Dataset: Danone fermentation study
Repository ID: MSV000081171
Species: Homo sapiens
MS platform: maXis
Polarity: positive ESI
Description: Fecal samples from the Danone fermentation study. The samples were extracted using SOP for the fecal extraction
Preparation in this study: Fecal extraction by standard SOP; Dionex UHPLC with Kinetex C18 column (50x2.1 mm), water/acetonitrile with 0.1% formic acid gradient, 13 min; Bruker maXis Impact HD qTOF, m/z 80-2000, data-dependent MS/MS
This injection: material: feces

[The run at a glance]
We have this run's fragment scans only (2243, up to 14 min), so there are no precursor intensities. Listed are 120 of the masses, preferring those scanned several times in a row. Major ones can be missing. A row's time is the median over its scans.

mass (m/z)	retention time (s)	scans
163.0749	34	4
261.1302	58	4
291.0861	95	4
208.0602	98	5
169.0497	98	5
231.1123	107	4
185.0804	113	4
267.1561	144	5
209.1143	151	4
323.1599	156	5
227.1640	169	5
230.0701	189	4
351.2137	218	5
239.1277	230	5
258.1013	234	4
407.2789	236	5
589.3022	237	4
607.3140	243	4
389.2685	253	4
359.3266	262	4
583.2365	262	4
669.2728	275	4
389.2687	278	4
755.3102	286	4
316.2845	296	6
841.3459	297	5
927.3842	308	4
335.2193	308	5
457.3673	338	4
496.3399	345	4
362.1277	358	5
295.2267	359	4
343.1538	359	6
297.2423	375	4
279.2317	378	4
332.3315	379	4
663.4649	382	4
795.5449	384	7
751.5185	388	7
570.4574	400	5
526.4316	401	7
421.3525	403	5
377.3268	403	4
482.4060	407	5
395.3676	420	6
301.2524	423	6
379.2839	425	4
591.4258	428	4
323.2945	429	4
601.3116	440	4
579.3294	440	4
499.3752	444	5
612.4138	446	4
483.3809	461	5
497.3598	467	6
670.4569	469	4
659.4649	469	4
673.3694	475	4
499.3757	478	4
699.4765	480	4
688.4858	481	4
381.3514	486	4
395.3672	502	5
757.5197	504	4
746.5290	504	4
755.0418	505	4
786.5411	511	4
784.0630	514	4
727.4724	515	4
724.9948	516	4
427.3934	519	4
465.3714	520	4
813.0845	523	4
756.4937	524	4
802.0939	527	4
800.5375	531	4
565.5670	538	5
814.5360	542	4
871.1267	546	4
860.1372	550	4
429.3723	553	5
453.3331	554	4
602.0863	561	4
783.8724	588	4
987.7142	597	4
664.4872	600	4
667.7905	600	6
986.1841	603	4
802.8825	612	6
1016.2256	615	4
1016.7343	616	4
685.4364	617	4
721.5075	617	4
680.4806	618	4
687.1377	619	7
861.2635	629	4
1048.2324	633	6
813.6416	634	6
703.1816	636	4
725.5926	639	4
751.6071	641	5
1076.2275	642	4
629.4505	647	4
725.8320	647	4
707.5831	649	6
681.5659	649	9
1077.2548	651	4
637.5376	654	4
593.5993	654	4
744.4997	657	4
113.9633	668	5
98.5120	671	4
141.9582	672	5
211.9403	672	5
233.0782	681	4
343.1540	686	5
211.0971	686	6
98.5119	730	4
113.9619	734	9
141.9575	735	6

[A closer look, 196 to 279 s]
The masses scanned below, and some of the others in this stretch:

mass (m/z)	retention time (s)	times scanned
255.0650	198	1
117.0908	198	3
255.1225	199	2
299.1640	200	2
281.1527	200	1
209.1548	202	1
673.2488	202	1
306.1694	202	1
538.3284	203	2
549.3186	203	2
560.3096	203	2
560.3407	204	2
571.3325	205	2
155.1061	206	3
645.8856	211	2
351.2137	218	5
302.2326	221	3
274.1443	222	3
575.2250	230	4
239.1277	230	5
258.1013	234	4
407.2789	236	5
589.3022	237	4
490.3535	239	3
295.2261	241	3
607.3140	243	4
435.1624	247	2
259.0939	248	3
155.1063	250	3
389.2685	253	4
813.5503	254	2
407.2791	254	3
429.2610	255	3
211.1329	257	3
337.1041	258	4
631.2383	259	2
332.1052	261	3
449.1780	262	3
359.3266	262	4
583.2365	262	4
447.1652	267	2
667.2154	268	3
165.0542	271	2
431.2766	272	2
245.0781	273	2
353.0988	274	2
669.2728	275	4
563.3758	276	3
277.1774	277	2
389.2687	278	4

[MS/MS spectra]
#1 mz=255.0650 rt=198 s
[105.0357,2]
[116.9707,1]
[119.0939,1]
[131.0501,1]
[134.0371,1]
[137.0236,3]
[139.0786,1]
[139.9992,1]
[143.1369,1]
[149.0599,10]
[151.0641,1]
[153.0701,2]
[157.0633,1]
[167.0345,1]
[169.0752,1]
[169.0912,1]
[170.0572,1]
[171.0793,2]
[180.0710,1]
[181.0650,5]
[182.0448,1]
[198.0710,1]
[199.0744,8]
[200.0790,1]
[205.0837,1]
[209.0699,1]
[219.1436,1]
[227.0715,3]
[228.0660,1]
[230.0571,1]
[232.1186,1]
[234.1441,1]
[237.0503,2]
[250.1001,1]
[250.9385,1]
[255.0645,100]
The ion is C15H11O4+. (p = 1.00).
Chance of each structure for C15H10O4 [M+H]+: Daidzein, O=c1c(-c2ccc(O)cc2)coc2cc(O)ccc12 0.05; rubiadin, Cc1c(O)cc2c(c1O)C(=O)c1ccccc1C2=O 0.04; 1,2-dihydroxy-4-methylanthracene-9,10-dione, Cc1cc(O)c(O)c2c1C(=O)c1ccccc1C2=O 0.04; something else 0.87
Assigned peaks: 137.0236: C7H5O3+; 153.0701: C12H9+; 167.0345: C8H7O4+; 171.0793: C12H11O+; 181.0650: C13H9O+; 199.0744: C13H11O2+; 255.0645: precursor

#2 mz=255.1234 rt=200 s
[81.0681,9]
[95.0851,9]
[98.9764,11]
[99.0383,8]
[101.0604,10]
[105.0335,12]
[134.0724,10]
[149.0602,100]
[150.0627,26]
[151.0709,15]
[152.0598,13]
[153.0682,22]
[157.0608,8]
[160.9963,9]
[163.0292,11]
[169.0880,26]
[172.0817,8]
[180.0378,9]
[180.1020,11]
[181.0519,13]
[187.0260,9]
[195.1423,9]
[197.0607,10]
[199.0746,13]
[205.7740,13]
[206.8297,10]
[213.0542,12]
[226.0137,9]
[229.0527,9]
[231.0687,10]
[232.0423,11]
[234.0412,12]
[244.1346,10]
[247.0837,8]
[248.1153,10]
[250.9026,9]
Best ion formula, uncertain: C13H19O5+. A better scan would help confirm this.

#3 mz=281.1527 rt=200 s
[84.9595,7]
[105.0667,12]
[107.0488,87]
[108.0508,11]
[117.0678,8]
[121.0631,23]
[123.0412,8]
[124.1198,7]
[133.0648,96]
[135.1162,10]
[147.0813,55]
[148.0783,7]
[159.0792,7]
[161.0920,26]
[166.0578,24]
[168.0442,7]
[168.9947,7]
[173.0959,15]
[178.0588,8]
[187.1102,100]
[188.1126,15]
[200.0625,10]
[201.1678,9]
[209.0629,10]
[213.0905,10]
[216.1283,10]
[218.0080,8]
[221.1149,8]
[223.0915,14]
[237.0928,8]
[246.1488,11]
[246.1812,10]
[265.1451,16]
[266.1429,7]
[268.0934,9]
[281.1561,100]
Low-mass fragments fit 161.0920 C6H13N2O3+, 135.1162 C10H15+, 107.0488 C7H7O+.

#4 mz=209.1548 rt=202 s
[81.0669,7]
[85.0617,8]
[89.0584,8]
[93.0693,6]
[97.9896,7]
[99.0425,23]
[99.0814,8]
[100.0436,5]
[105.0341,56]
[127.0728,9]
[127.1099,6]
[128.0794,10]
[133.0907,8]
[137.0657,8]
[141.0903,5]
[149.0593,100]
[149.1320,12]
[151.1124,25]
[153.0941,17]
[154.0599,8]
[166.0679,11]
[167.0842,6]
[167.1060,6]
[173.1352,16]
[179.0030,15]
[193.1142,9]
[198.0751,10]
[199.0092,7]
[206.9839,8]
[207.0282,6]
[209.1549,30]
Low-mass fragments fit 149.1320 C11H17+, 93.0693 C7H9+.

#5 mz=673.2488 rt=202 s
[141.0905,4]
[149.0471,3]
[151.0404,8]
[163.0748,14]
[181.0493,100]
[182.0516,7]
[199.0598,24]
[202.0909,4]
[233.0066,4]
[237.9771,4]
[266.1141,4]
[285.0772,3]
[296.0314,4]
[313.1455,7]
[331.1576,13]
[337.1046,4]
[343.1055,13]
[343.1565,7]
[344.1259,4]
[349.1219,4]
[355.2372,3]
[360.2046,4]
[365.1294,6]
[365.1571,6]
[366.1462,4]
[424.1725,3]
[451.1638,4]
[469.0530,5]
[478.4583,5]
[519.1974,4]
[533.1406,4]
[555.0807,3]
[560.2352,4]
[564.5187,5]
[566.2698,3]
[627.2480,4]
Best ion formula, uncertain: C34H41O14+. (p = 0.83).
Assigned peaks: 141.0905: C8H13O2+; 163.0748: C10H11O2+; 181.0493: C9H9O4+; 199.0598: C9H11O5+; 365.1294: C11H25O13+

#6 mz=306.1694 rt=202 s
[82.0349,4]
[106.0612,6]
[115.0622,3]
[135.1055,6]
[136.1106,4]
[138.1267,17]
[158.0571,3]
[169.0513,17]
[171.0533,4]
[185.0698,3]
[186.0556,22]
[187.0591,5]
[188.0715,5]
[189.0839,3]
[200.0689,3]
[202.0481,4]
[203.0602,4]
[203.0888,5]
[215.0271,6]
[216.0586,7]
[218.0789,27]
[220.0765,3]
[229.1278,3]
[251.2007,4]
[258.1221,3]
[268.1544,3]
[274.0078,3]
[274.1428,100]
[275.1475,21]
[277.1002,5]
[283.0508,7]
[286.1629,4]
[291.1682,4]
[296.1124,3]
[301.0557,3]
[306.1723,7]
Best ion formula, uncertain: C17H24NO4+. A better scan would help confirm this. (p = 0.78).
Chance of each structure for C17H23NO4 [M+H]+: COC(=O)C1=C(C)NC(C)=C(C(=O)OC)C1C1CC=CCC1 0.22; something else 0.78
Assigned peaks: 138.1267: C9H16N+; 274.1428: C16H20NO3+; 306.1723: precursor

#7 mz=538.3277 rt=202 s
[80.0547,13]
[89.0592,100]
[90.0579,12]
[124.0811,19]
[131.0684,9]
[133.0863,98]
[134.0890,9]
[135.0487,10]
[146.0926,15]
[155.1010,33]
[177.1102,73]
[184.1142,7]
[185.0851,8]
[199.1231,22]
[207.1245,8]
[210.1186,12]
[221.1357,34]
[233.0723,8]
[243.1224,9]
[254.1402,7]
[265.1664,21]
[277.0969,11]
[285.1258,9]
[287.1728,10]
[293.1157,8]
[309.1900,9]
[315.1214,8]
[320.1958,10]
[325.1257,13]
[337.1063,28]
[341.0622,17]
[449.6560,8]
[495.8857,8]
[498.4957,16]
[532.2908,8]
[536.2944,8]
Low-mass fragments fit 146.0926 C5H12N3O2+, 89.0592 C4H9O2+.

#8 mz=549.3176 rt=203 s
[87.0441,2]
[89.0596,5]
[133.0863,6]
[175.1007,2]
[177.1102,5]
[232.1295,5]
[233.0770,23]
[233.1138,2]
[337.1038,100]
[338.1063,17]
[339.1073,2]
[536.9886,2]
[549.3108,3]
Low-mass fragments fit 133.0863 C6H13O3+, 89.0596 C4H9O2+.

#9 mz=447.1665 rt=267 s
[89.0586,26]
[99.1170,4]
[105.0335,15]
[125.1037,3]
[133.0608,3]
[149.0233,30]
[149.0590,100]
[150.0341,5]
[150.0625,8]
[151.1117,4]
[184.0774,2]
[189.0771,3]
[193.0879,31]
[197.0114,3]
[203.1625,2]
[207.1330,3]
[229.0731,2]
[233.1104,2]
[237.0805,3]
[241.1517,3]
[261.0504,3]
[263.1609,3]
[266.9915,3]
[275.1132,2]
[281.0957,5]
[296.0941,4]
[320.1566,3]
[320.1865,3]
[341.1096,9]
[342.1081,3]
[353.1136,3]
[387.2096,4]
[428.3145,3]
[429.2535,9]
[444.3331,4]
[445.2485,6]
Best ion formula, uncertain: C23H27O9+. A better scan would help confirm this. (p = 0.55).
Assigned peaks: 89.0586: C4H9O2+; 105.0335: C7H5O+; 149.0233: C8H5O3+; 149.0590: C9H9O2+; 281.0957: C21H13O+

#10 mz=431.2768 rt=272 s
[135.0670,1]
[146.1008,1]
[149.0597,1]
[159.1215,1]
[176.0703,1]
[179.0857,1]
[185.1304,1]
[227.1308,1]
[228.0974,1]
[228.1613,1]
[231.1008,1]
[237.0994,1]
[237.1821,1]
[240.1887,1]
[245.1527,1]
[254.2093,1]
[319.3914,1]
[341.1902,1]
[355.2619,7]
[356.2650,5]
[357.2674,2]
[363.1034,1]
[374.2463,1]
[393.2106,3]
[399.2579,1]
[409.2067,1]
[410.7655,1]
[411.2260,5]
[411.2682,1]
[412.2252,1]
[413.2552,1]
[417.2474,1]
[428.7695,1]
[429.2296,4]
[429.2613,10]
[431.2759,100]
The ion is C24H40NaO5+.

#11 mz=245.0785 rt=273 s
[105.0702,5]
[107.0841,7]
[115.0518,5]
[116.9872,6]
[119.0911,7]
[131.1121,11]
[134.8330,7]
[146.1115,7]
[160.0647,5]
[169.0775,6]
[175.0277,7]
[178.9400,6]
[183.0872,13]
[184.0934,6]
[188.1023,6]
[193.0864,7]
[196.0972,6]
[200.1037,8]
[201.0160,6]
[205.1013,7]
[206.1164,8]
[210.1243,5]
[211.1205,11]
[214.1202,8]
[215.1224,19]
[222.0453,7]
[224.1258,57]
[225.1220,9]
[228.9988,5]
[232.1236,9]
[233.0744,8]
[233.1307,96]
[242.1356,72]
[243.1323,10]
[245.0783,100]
Best ion formula, uncertain: C12H14NaO4+. A better scan would help confirm this. Some main peaks are unassigned, so the spectrum may be mixed.

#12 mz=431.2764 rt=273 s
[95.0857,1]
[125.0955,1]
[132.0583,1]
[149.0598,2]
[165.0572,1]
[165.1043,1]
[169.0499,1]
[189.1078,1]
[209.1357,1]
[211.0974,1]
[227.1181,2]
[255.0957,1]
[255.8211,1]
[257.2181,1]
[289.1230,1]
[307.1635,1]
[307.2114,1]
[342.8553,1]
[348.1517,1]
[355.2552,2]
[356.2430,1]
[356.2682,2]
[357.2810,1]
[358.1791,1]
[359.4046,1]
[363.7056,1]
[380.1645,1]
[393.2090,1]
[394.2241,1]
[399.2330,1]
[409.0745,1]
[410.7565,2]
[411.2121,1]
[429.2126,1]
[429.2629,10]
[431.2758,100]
Best ion formula, uncertain: C24H40NaO5+.

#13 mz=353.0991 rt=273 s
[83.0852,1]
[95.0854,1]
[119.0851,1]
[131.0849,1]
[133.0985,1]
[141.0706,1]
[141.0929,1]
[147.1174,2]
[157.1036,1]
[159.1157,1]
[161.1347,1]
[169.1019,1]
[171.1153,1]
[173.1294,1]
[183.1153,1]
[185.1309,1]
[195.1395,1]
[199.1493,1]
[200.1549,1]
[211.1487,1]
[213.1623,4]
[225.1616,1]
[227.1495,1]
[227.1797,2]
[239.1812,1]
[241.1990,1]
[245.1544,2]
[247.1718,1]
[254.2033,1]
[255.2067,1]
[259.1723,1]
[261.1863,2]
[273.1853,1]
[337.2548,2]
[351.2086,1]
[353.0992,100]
Best ion formula, uncertain: C18H18NaO6+.

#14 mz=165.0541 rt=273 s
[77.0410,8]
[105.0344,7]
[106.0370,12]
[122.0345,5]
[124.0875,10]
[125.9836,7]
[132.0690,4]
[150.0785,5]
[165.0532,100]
The ion is C9H9O3+. A better scan would help confirm this.

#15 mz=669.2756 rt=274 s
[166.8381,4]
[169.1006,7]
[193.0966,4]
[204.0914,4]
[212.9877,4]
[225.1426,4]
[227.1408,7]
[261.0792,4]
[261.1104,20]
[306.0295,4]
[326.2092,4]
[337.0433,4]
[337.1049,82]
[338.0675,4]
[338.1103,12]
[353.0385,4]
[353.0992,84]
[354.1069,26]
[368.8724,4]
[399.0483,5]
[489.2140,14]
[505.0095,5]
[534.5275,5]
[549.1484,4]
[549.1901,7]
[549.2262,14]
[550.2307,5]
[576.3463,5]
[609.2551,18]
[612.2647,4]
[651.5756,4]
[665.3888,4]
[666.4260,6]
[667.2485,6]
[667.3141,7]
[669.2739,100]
Best ion formula, uncertain: C30H46NaO15+. A better scan would help confirm this. (p = 0.76).
Assigned peaks: 169.1006: C13H13+; 227.1408: C14H20NaO+; 609.2551: C30H41O13+; 669.2739: precursor

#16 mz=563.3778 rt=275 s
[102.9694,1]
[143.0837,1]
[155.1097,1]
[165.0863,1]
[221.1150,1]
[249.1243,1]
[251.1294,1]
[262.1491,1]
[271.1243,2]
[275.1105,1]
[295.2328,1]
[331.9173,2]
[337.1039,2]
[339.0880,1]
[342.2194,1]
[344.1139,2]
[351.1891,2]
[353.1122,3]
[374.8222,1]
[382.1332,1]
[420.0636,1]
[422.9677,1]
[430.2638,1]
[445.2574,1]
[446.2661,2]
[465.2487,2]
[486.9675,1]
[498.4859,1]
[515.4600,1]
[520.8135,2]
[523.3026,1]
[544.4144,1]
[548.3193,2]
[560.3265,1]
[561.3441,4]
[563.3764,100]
Best ion formula, uncertain: C27H56NaO10+. This ion alone may not settle the call.

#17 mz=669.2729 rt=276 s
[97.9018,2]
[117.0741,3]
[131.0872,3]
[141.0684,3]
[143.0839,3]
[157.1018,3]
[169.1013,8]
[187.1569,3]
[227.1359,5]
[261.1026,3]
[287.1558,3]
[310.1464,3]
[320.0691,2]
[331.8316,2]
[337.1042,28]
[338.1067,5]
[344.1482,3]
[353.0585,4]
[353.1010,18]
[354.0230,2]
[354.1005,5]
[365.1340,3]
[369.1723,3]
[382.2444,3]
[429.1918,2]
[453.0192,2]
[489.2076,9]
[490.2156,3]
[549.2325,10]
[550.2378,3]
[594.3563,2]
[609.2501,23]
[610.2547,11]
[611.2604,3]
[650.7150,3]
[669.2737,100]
Best ion formula, uncertain: C30H46NaO15+. A better scan would help confirm this. (p = 0.81).
Assigned peaks: 157.1018: C12H13+; 169.1013: C13H13+; 353.1010: C20H17O6+; 489.2076: C24H34NaO9+; 490.2156: C24H35NaO9+•; 549.2325: C28H37O11+; 609.2501: C28H42NaO13+; 669.2737: precursor

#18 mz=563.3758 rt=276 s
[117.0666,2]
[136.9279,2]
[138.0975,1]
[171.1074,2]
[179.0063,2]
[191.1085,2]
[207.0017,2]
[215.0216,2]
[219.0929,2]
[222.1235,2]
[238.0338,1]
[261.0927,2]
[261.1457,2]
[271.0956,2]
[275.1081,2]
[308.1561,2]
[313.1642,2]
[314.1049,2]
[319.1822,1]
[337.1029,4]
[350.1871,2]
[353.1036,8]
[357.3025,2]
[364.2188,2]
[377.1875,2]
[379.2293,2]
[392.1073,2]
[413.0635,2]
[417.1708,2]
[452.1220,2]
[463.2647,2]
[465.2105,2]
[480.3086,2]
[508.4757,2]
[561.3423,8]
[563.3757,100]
The ion is C27H56NaO10+. This ion alone may not settle the call.

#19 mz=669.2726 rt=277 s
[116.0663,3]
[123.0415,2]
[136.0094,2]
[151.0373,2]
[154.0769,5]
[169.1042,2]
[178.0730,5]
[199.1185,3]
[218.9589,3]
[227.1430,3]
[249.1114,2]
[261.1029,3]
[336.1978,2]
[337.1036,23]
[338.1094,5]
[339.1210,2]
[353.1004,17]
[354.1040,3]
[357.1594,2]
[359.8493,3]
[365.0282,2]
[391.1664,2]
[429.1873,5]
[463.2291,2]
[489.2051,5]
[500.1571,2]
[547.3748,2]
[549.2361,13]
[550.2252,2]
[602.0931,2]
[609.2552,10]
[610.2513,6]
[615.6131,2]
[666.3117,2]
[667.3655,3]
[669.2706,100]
Best ion formula, uncertain: C30H46NaO15+. A better scan would help confirm this. (p = 0.81).
Assigned peaks: 123.0415: C5H8NaO2+; 151.0373: C6H8NaO3+; 154.0769: C12H10+•; 227.1430: C16H19O+; 249.1114: C14H17O4+; 353.1004: C20H17O6+; 429.1873: C22H30NaO7+; 463.2291: C23H36NaO8+; 550.2252: C24H38O14+•; 609.2552: C30H41O13+; 669.2706: precursor

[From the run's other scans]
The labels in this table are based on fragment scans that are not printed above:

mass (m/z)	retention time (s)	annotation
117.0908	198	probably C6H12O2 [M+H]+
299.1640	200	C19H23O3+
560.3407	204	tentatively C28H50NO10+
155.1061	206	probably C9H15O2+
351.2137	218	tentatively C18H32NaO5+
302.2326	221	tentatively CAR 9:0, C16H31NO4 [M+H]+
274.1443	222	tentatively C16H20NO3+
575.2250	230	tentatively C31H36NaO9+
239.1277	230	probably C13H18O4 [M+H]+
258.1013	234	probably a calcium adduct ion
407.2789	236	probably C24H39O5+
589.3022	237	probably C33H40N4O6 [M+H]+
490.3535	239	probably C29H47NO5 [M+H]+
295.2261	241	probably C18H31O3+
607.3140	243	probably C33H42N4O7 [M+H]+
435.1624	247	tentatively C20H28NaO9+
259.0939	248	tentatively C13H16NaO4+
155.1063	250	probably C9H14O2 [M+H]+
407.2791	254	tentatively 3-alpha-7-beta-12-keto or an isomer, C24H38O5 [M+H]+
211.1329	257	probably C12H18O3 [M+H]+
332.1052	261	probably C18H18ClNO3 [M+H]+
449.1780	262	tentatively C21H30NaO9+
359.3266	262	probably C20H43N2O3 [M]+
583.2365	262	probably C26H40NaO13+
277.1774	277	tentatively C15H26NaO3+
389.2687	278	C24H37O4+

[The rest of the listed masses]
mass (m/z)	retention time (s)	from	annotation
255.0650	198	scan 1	C15H11O4+
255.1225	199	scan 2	tentatively C13H19O5+
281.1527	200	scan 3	unknown
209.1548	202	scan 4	unknown
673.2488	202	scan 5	tentatively C34H41O14+
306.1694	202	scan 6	tentatively C17H24NO4+
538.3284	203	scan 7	unknown
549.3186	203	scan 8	unknown
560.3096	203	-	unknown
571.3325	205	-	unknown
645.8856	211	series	likely an ethoxylated polymer, in a series 44.026 Da apart in neutral mass
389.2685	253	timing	probably [M+H-H2O]+ of the molecule that gives 407.2791 (tentatively 3-alpha-7-beta-12-keto or an isomer)
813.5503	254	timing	probably [2M+H]+ of the molecule that gives 407.2791 (tentatively 3-alpha-7-beta-12-keto or an isomer)
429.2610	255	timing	probably [M+Na]+ of the molecule that gives 407.2791 (tentatively 3-alpha-7-beta-12-keto or an isomer)
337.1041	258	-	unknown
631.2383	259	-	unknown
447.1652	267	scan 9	tentatively C23H27O9+
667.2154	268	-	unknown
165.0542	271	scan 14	probably C9H9O3+
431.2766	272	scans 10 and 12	probably C24H40NaO5+
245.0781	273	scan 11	tentatively C12H14NaO4+ (the spectrum may be mixed)
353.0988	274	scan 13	tentatively C18H18NaO6+
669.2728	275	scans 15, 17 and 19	tentatively C30H46NaO15+
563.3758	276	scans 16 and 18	tentatively C27H56NaO10+

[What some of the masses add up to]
- At 254 s, 4 masses probably come from one molecule, tentatively 3-alpha-7-beta-12-keto or an isomer (C24H38O5): 407.2791 [M+H]+, 429.2610 [M+Na]+, 389.2685 [M+H-H2O]+ and 813.5503 [2M+H]+.